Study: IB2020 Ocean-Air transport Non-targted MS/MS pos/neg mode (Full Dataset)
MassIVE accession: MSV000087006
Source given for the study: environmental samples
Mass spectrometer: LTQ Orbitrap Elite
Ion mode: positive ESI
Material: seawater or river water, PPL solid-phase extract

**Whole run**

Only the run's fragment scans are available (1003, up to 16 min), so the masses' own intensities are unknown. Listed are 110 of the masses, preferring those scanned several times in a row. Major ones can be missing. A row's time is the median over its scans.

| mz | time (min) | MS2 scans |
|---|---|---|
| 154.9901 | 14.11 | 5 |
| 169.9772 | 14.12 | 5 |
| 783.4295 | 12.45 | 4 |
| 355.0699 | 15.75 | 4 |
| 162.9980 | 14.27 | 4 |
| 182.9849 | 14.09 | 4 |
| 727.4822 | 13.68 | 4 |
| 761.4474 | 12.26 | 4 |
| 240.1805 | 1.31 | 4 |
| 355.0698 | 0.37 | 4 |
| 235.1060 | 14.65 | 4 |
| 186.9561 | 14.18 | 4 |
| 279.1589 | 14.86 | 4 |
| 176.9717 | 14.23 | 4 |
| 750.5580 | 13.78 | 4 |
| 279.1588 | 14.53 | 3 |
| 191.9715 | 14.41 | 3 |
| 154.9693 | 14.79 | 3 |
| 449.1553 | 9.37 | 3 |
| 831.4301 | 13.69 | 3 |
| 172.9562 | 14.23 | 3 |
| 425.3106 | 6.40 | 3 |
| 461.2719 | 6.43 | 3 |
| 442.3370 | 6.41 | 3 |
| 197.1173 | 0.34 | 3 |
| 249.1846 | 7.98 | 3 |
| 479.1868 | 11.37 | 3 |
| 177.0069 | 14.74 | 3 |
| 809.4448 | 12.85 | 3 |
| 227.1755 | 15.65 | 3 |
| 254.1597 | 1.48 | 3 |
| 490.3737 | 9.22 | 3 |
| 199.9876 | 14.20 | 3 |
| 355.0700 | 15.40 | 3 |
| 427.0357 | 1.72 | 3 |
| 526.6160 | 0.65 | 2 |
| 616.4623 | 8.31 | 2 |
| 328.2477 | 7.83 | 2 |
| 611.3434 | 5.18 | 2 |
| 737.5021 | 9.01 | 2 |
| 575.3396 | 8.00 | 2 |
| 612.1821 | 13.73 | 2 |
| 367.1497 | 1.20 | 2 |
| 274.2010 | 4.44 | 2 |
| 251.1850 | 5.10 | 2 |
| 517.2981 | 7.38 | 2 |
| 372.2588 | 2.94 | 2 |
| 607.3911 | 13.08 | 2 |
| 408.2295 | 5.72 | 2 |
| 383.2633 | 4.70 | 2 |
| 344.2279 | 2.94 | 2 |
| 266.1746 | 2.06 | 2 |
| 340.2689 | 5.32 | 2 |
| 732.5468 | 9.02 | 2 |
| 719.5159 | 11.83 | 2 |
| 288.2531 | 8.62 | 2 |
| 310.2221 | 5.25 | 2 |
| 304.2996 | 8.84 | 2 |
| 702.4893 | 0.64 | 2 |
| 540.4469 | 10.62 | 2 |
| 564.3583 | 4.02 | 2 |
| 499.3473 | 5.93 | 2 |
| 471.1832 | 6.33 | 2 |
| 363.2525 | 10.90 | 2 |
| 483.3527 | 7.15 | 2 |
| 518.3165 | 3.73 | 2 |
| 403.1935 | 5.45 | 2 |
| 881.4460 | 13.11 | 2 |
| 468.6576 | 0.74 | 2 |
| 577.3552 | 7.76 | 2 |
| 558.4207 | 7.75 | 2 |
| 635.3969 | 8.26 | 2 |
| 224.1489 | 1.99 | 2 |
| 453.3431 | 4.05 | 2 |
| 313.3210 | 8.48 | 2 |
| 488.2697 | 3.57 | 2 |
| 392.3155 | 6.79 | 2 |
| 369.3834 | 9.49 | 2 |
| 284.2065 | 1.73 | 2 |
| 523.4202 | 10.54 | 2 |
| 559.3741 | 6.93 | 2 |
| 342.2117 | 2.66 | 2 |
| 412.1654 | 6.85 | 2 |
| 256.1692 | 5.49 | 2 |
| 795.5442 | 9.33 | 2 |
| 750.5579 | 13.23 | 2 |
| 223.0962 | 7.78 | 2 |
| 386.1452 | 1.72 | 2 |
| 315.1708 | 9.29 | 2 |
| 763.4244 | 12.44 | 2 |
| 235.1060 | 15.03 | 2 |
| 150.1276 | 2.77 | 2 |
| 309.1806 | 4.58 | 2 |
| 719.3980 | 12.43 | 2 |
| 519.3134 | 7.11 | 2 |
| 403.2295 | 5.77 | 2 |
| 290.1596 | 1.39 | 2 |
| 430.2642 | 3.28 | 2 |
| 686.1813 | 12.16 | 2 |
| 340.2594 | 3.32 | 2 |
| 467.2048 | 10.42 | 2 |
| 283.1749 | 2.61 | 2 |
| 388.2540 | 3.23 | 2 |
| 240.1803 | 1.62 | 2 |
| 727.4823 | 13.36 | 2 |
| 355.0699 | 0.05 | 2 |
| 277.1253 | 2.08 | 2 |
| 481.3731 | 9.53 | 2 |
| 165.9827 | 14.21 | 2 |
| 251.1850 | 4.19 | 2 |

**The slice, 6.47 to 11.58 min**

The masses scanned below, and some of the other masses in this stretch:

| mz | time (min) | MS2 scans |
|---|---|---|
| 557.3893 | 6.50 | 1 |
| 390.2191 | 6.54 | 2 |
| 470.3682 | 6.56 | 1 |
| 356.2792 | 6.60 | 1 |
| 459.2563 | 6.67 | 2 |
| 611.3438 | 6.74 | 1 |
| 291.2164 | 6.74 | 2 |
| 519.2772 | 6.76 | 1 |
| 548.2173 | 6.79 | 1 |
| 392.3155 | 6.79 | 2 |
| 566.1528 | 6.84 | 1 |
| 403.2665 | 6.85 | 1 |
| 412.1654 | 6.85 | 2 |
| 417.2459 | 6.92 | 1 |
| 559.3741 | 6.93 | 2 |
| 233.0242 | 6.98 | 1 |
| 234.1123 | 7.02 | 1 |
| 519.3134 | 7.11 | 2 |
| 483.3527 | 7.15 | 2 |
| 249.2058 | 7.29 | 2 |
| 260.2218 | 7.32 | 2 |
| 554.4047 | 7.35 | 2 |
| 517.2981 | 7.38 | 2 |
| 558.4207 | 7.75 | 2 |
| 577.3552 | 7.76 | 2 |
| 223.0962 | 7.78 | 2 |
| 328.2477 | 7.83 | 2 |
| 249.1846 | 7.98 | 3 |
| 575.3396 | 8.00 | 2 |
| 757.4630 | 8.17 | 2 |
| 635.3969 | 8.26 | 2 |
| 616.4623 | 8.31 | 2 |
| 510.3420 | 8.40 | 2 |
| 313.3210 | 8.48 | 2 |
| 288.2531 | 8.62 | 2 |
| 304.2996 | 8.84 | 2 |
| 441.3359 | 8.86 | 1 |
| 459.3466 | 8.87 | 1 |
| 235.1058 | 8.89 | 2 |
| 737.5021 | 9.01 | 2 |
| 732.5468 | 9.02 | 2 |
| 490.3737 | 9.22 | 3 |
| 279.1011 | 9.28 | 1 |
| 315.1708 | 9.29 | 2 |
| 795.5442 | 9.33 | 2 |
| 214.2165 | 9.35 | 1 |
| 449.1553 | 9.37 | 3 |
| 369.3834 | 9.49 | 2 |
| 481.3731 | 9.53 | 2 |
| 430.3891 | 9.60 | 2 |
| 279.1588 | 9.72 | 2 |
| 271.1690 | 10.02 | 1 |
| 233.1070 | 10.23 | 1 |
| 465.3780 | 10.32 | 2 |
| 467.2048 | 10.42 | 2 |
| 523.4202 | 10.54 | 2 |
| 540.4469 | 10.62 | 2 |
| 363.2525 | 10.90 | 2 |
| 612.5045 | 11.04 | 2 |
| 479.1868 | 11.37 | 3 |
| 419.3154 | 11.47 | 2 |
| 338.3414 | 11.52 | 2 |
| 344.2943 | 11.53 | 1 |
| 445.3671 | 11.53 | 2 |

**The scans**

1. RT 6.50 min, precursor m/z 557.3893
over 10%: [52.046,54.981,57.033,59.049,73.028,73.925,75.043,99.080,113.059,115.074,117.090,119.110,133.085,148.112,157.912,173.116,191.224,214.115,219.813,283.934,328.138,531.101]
Ion C27H57O11+, likely [M+H]+ of C27H56O11; structure open. A better scan would help confirm this.
Annotated peaks: 173.116: C9H17O3+; 133.085: C6H13O3+; 117.090: C6H13O2+; 115.074: C6H11O2+; 113.059: C6H9O2+; 99.080: C6H11O+; 75.043: C3H7O2+; 73.028: C3H5O2+; 59.049: C3H7O+; 57.033: C3H5O+

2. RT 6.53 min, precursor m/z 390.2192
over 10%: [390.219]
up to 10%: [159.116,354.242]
Ion C23H33ClNO2+, likely [M+H]+ of C23H32ClNO2; structure open. Class: Macrolides and analogues.
Annotated peaks: 390.219: C23H33ClNO2+ precursor; 354.242: C23H32NO2+ loss of HCl; 159.116: C12H15+

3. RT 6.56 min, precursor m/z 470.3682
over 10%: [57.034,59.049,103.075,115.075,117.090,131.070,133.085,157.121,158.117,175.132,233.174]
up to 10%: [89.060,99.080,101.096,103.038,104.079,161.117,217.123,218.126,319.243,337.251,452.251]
Ion C23H52NO8+, likely [M+NH4]+ of C23H48O8; structure open. Class: Organooxygen compounds.
Ranked candidates for C23H48O8 [M+NH4]+: CCOCC(C)OCC(C)OCC(C)OCC(C)OCC(C)OCC(C)OCC(C)O: 0.18; CCOC(C)COC(C)COC(C)COC(C)COC(C)COC(C)COC(C)CO: 0.18; something else: 0.64
Annotated peaks: 233.174: C12H25O4+; 175.132: C9H19O3+; 161.117: C8H17O3+; 158.117: C8H16NO2+; 157.121: C9H17O2+; 133.085: C6H13O3+; 131.070: C6H11O3+; 117.090: C6H13O2+; 115.075: C6H11O2+; 103.075: C5H11O2+; 103.038: C4H7O3+; 101.096: C6H13O+; 99.080: C6H11O+; 89.060: C4H9O2+; 59.049: C3H7O+; 57.034: C3H5O+

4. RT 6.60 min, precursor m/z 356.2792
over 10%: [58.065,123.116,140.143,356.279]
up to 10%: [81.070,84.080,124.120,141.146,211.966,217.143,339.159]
The ion is C20H38NO4+. Class: Fatty Acyls.
Annotated peaks: 356.279: C20H38NO4+ precursor; 217.143: C11H21O4+; 140.143: C9H18N+; 123.116: C9H15+; 84.080: C5H10N+; 81.070: C6H9+; 58.065: C3H8N+

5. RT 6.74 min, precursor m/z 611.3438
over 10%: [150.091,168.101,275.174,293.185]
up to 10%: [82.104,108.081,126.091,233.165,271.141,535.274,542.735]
The ion is C33H47N4O7+. Class: Tetrapyrroles and derivatives. A better scan would help confirm this.
Annotated peaks: 293.185: C16H25N2O3+; 275.174: C16H23N2O2+; 168.101: C9H14NO2+; 150.091: C9H12NO+

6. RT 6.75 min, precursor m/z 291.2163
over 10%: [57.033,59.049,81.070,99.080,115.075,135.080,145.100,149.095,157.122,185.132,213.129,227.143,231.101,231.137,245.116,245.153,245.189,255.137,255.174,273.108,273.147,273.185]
The ion is C15H31O5+. A better scan would help confirm this.

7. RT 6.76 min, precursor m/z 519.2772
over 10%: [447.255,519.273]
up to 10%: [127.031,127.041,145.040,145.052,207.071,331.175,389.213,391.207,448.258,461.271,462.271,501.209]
Ion C23H44NaO11+, likely [M+Na]+ of C23H44O11; structure open. This ion alone may not settle the call.
Annotated peaks: 519.273: C23H44NaO11+ precursor; 447.255: C20H40NaO9+ loss of C3H4O2

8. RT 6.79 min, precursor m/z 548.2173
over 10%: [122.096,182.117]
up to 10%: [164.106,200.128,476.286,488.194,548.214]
Formula candidates: C20H38NO16+ 0.61; C33H30N3O5+ 0.18; C24H40NO9P2+ 0.17. Assuming C20H38NO16+: fragment formulas: 488.194 C18H34NO14+, 182.117 C10H16NO2+, 164.106 C10H14NO+, 122.096 C8H12N+.

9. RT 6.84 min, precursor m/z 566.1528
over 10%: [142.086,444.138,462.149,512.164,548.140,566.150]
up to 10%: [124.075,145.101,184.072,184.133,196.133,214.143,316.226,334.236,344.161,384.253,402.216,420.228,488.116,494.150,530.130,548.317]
Losses from the precursor: H2O to 548.140, 2 H2O to 530.130. Fragments with one fitting formula: 145.101 C11H13+, 142.086 C7H12NO2+, 124.075 C7H10NO+.

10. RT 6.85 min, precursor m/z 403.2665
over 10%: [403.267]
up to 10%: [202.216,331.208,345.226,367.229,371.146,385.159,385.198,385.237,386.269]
Ion formula probably C19H40NaO7+. This ion alone may not settle the call.

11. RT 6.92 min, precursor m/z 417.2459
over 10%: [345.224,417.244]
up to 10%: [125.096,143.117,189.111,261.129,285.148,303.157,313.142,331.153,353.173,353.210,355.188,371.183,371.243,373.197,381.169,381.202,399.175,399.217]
Ion C19H38NaO8+, likely [M+Na]+ of C19H38O8; structure open. A better scan would help confirm this.
Annotated peaks: 417.244: C19H38NaO8+ precursor; 345.224: C16H34NaO6+ loss of C3H4O2; 261.129: C10H22NaO6+; 189.111: C9H17O4+; 125.096: C8H13O+

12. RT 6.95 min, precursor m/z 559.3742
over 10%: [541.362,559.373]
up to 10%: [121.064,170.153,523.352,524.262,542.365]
Ion formula probably C32H51N2O6+.
Ranked candidates for C32H50N2O6 [M+H]+: CC1CC(C)CC(C)C(O)C(C#N)=CC=CCC(C2CCCC2C(=O)N2CCOCC2)OC(=O)CC(O)C(C)C1: 0.12; CC1(C)CC(C(CC(=O)O)NC(=O)CON=C2C=C3CCC4C(CCC5(C)C4CCC5(C)O)C3(C)CC2)CCO1: 0.04; something else: 0.84
Annotated peaks: 559.373: C32H51N2O6+ precursor; 541.362: C32H49N2O5+ loss of H2O; 170.153: C10H20NO+; 121.064: C8H9O+

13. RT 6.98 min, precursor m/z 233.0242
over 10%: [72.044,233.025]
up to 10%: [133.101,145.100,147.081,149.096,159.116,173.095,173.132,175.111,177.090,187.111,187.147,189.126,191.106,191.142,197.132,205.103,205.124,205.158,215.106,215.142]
Tentatively Diuron, CN(C)C(=O)Nc1ccc(Cl)c(Cl)c1 (C9H10Cl2N2O, [M+H]+). Class: Benzene and substituted derivatives.
Ranked candidates for C9H10Cl2N2O [M+H]+: Diuron, CN(C)C(=O)Nc1ccc(Cl)c(Cl)c1: 0.65; something else: 0.35
Annotated peaks: 233.025: C9H11Cl2N2O+ precursor; 72.044: C3H6NO+

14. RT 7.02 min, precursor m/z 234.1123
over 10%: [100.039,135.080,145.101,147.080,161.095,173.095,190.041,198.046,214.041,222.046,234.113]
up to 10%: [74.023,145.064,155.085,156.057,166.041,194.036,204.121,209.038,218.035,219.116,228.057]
Ion C13H16NO3+, likely [M+H]+ of C13H15NO3; structure open. Class: Phenol ethers.
Annotated peaks: 234.113: C13H16NO3+ precursor; 173.095: C12H13O+ loss of CH3NO2; 161.095: C11H13O+ loss of C2H3NO2; 155.085: C12H11+ loss of CH5NO3; 147.080: C10H11O+ loss of C3H5NO2; 145.101: C11H13+ loss of C2H3NO3; 145.064: C10H9O+ loss of C3H7NO2; 135.080: C9H11O+ loss of C4H5NO2; 100.039: C4H6NO2+; 74.023: C2H4NO2+

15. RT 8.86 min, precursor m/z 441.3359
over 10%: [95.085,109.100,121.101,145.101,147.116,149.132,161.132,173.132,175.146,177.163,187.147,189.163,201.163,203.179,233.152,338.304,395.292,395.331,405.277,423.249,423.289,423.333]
The ion is C29H45O3+.
Annotated peaks: 395.292: C27H39O2+ loss of C2H6O; 233.152: C15H21O2+; 203.179: C15H23+; 201.163: C15H21+; 189.163: C14H21+; 187.147: C14H19+; 177.163: C13H21+; 175.146: C13H19+; 173.132: C13H17+; 161.132: C12H17+; 149.132: C11H17+; 147.116: C11H15+; 145.101: C11H13+; 121.101: C9H13+; 109.100: C8H13+; 95.085: C7H11+

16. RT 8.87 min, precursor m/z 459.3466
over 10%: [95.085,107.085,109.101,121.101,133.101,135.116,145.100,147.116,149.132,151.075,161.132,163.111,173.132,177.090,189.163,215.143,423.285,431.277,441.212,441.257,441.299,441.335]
Ion C29H47O4+, likely [M+H]+ of C29H46O4; structure open.
Annotated peaks: 441.335: C29H45O3+ loss of H2O; 215.143: C15H19O+; 189.163: C14H21+; 177.090: C11H13O2+; 173.132: C13H17+; 163.111: C11H15O+; 161.132: C12H17+; 151.075: C9H11O2+; 149.132: C11H17+; 147.116: C11H15+; 145.100: C11H13+; 135.116: C10H15+; 133.101: C10H13+; 121.101: C9H13+; 109.101: C8H13+; 107.085: C8H11+; 95.085: C7H11+

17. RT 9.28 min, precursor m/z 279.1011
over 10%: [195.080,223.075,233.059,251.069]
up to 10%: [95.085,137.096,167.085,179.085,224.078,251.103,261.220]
The ion is C18H15O3+.
Annotated peaks: 251.069: C16H11O3+ loss of C2H4; 233.059: C16H9O2+ loss of C2H6O; 223.075: C15H11O2+ loss of C3H4O; 195.080: C14H11O+ loss of C4H4O2; 167.085: C13H11+

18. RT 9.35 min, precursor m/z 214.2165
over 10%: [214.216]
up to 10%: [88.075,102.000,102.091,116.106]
Ion C13H28NO+, likely [M+H]+ of C13H27NO; structure open.
Ranked candidates for C13H27NO [M+H]+: N-methyldodecanamide, CCCCCCCCCCCC(=O)NC: 0.13; Tridecanamide, CCCCCCCCCCCCC(N)=O: 0.10; something else: 0.77
Annotated peaks: 214.216: C13H28NO+ precursor; 116.106: C6H14NO+ loss of C7H14; 102.091: C5H12NO+; 88.075: C4H10NO+

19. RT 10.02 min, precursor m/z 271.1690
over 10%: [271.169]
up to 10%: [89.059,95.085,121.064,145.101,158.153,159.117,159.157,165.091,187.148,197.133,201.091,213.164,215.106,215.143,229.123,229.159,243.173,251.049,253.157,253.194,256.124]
The ion is C18H23O2+.
Annotated peaks: 271.169: C18H23O2+ precursor; 253.157: C18H21O+ loss of H2O; 243.173: C17H23O+ loss of CO; 215.143: C15H19O+ loss of C3H4O; 215.106: C14H15O2+ loss of C4H8; 213.164: C16H21+ loss of C2H2O2; 201.091: C13H13O2+ loss of C5H10; 187.148: C14H19+ loss of C4H4O2; 165.091: C10H13O2+; 159.117: C12H15+; 145.101: C11H13+; 121.064: C8H9O+; 95.085: C7H11+

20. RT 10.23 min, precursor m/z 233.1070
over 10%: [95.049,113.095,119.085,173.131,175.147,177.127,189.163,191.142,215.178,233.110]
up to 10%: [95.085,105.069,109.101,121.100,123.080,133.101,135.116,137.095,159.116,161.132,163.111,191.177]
Fragments with one fitting formula: 173.131 C13H17+, 159.116 C12H15+, 133.101 C10H13+, 121.100 C9H13+, 119.085 C9H11+, 105.069 C8H9+, 95.085 C7H11+.

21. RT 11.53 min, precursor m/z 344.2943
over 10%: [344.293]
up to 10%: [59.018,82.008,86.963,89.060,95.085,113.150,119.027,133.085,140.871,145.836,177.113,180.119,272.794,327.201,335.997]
Fragments with one fitting formula: 133.085 C6H13O3+, 95.085 C7H11+, 89.060 C4H9O2+.

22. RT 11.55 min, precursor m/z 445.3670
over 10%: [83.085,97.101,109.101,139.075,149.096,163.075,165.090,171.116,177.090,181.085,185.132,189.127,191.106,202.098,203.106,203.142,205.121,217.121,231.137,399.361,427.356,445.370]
The ion is C29H49O3+.
Annotated peaks: 445.370: C29H49O3+ precursor; 427.356: C29H47O2+ loss of H2O; 399.361: C28H47O+ loss of CH2O2; 231.137: C15H19O2+; 217.121: C14H17O2+; 205.121: C13H17O2+; 203.142: C14H19O+; 203.106: C13H15O2+; 202.098: C13H14O2+•; 191.106: C12H15O2+; 189.127: C13H17O+; 185.132: C14H17+; 181.085: C10H13O3+; 177.090: C11H13O2+; 171.116: C13H15+; 165.090: C10H13O2+; 163.075: C10H11O2+; 149.096: C10H13O+; 139.075: C8H11O2+; 109.101: C8H13+; 97.101: C7H13+; 83.085: C6H11+

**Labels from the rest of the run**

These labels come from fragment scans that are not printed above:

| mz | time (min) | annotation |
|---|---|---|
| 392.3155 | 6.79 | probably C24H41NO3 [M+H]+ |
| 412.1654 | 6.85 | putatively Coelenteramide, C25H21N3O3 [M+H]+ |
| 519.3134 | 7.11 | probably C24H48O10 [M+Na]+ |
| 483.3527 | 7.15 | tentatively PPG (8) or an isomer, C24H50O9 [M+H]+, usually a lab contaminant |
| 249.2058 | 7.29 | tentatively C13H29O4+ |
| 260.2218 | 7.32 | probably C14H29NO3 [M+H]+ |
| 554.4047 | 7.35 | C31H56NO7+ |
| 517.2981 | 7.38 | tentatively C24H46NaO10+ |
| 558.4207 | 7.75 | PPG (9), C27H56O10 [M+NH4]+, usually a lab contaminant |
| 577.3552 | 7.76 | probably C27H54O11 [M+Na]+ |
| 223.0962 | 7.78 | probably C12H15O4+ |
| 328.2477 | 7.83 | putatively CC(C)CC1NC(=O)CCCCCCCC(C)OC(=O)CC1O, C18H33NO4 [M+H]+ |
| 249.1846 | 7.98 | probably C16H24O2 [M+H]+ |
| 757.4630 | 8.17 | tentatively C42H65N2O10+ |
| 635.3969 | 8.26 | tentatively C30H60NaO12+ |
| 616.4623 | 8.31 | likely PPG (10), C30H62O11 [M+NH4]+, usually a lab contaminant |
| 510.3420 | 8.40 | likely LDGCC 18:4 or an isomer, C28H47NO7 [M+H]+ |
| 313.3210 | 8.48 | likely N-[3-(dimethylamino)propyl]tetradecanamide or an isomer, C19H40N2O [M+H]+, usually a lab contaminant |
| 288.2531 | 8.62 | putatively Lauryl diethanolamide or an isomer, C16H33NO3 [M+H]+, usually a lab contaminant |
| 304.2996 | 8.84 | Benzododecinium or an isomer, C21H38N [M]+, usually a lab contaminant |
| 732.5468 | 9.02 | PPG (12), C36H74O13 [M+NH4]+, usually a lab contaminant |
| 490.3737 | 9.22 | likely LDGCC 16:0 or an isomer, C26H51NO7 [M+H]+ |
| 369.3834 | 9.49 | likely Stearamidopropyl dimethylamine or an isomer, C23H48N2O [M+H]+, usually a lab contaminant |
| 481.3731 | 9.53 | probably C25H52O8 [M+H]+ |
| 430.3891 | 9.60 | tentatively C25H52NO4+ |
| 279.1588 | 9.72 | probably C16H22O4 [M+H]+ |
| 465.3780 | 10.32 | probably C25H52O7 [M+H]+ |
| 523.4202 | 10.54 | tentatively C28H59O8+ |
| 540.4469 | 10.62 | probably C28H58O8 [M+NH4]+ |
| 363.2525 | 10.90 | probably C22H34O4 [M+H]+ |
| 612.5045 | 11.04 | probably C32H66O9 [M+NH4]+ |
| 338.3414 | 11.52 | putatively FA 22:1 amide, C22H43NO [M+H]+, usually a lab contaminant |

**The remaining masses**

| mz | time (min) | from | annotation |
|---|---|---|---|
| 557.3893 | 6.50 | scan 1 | probably C27H56O11 [M+H]+ |
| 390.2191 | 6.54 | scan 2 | probably C23H32ClNO2 [M+H]+ |
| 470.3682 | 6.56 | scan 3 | probably C23H48O8 [M+NH4]+ |
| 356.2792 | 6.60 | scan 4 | C20H38NO4+ |
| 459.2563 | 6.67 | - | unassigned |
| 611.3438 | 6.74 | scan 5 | probably C33H47N4O7+ |
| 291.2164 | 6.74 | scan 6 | probably C15H31O5+ |
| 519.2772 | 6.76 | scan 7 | probably C23H44O11 [M+Na]+ |
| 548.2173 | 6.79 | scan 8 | unassigned |
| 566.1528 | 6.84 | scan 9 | unassigned |
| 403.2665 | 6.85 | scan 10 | tentatively C19H40NaO7+ |
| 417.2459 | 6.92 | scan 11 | probably C19H38O8 [M+Na]+ |
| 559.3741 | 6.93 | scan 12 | tentatively C32H51N2O6+ |
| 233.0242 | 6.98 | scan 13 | tentatively Diuron, C9H10Cl2N2O [M+H]+ |
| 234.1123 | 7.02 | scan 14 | probably C13H15NO3 [M+H]+ |
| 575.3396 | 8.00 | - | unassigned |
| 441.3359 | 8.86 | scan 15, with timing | probably [M+H-H2O]+ of the molecule that gives 459.3466 (C29H46O4) |
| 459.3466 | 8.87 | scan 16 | probably C29H46O4 [M+H]+ |
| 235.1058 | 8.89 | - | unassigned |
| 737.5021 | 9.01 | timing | probably [M+Na]+ of the molecule that gives 732.5468 (PPG (12)), usually a lab contaminant |
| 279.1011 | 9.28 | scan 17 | C18H15O3+ |
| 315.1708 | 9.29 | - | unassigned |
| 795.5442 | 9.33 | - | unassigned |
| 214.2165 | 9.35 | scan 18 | probably C13H27NO [M+H]+ |
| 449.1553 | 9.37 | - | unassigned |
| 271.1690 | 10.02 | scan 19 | C18H23O2+ |
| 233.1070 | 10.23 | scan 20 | unassigned |
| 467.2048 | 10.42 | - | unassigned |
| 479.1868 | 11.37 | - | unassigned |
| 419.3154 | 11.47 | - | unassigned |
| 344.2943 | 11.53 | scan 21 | unassigned |
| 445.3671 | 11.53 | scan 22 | C29H49O3+ |

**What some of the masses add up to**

- At 8.87 min, 2 masses probably come from one molecule, C29H46O4: 459.3466 [M+H]+ and 441.3359 [M+H-H2O]+.
- At 9.02 min, 2 masses probably come from one molecule, PPG (12) (C36H74O13), usually a lab contaminant: 732.5468 [M+NH4]+ and 737.5021 [M+Na]+.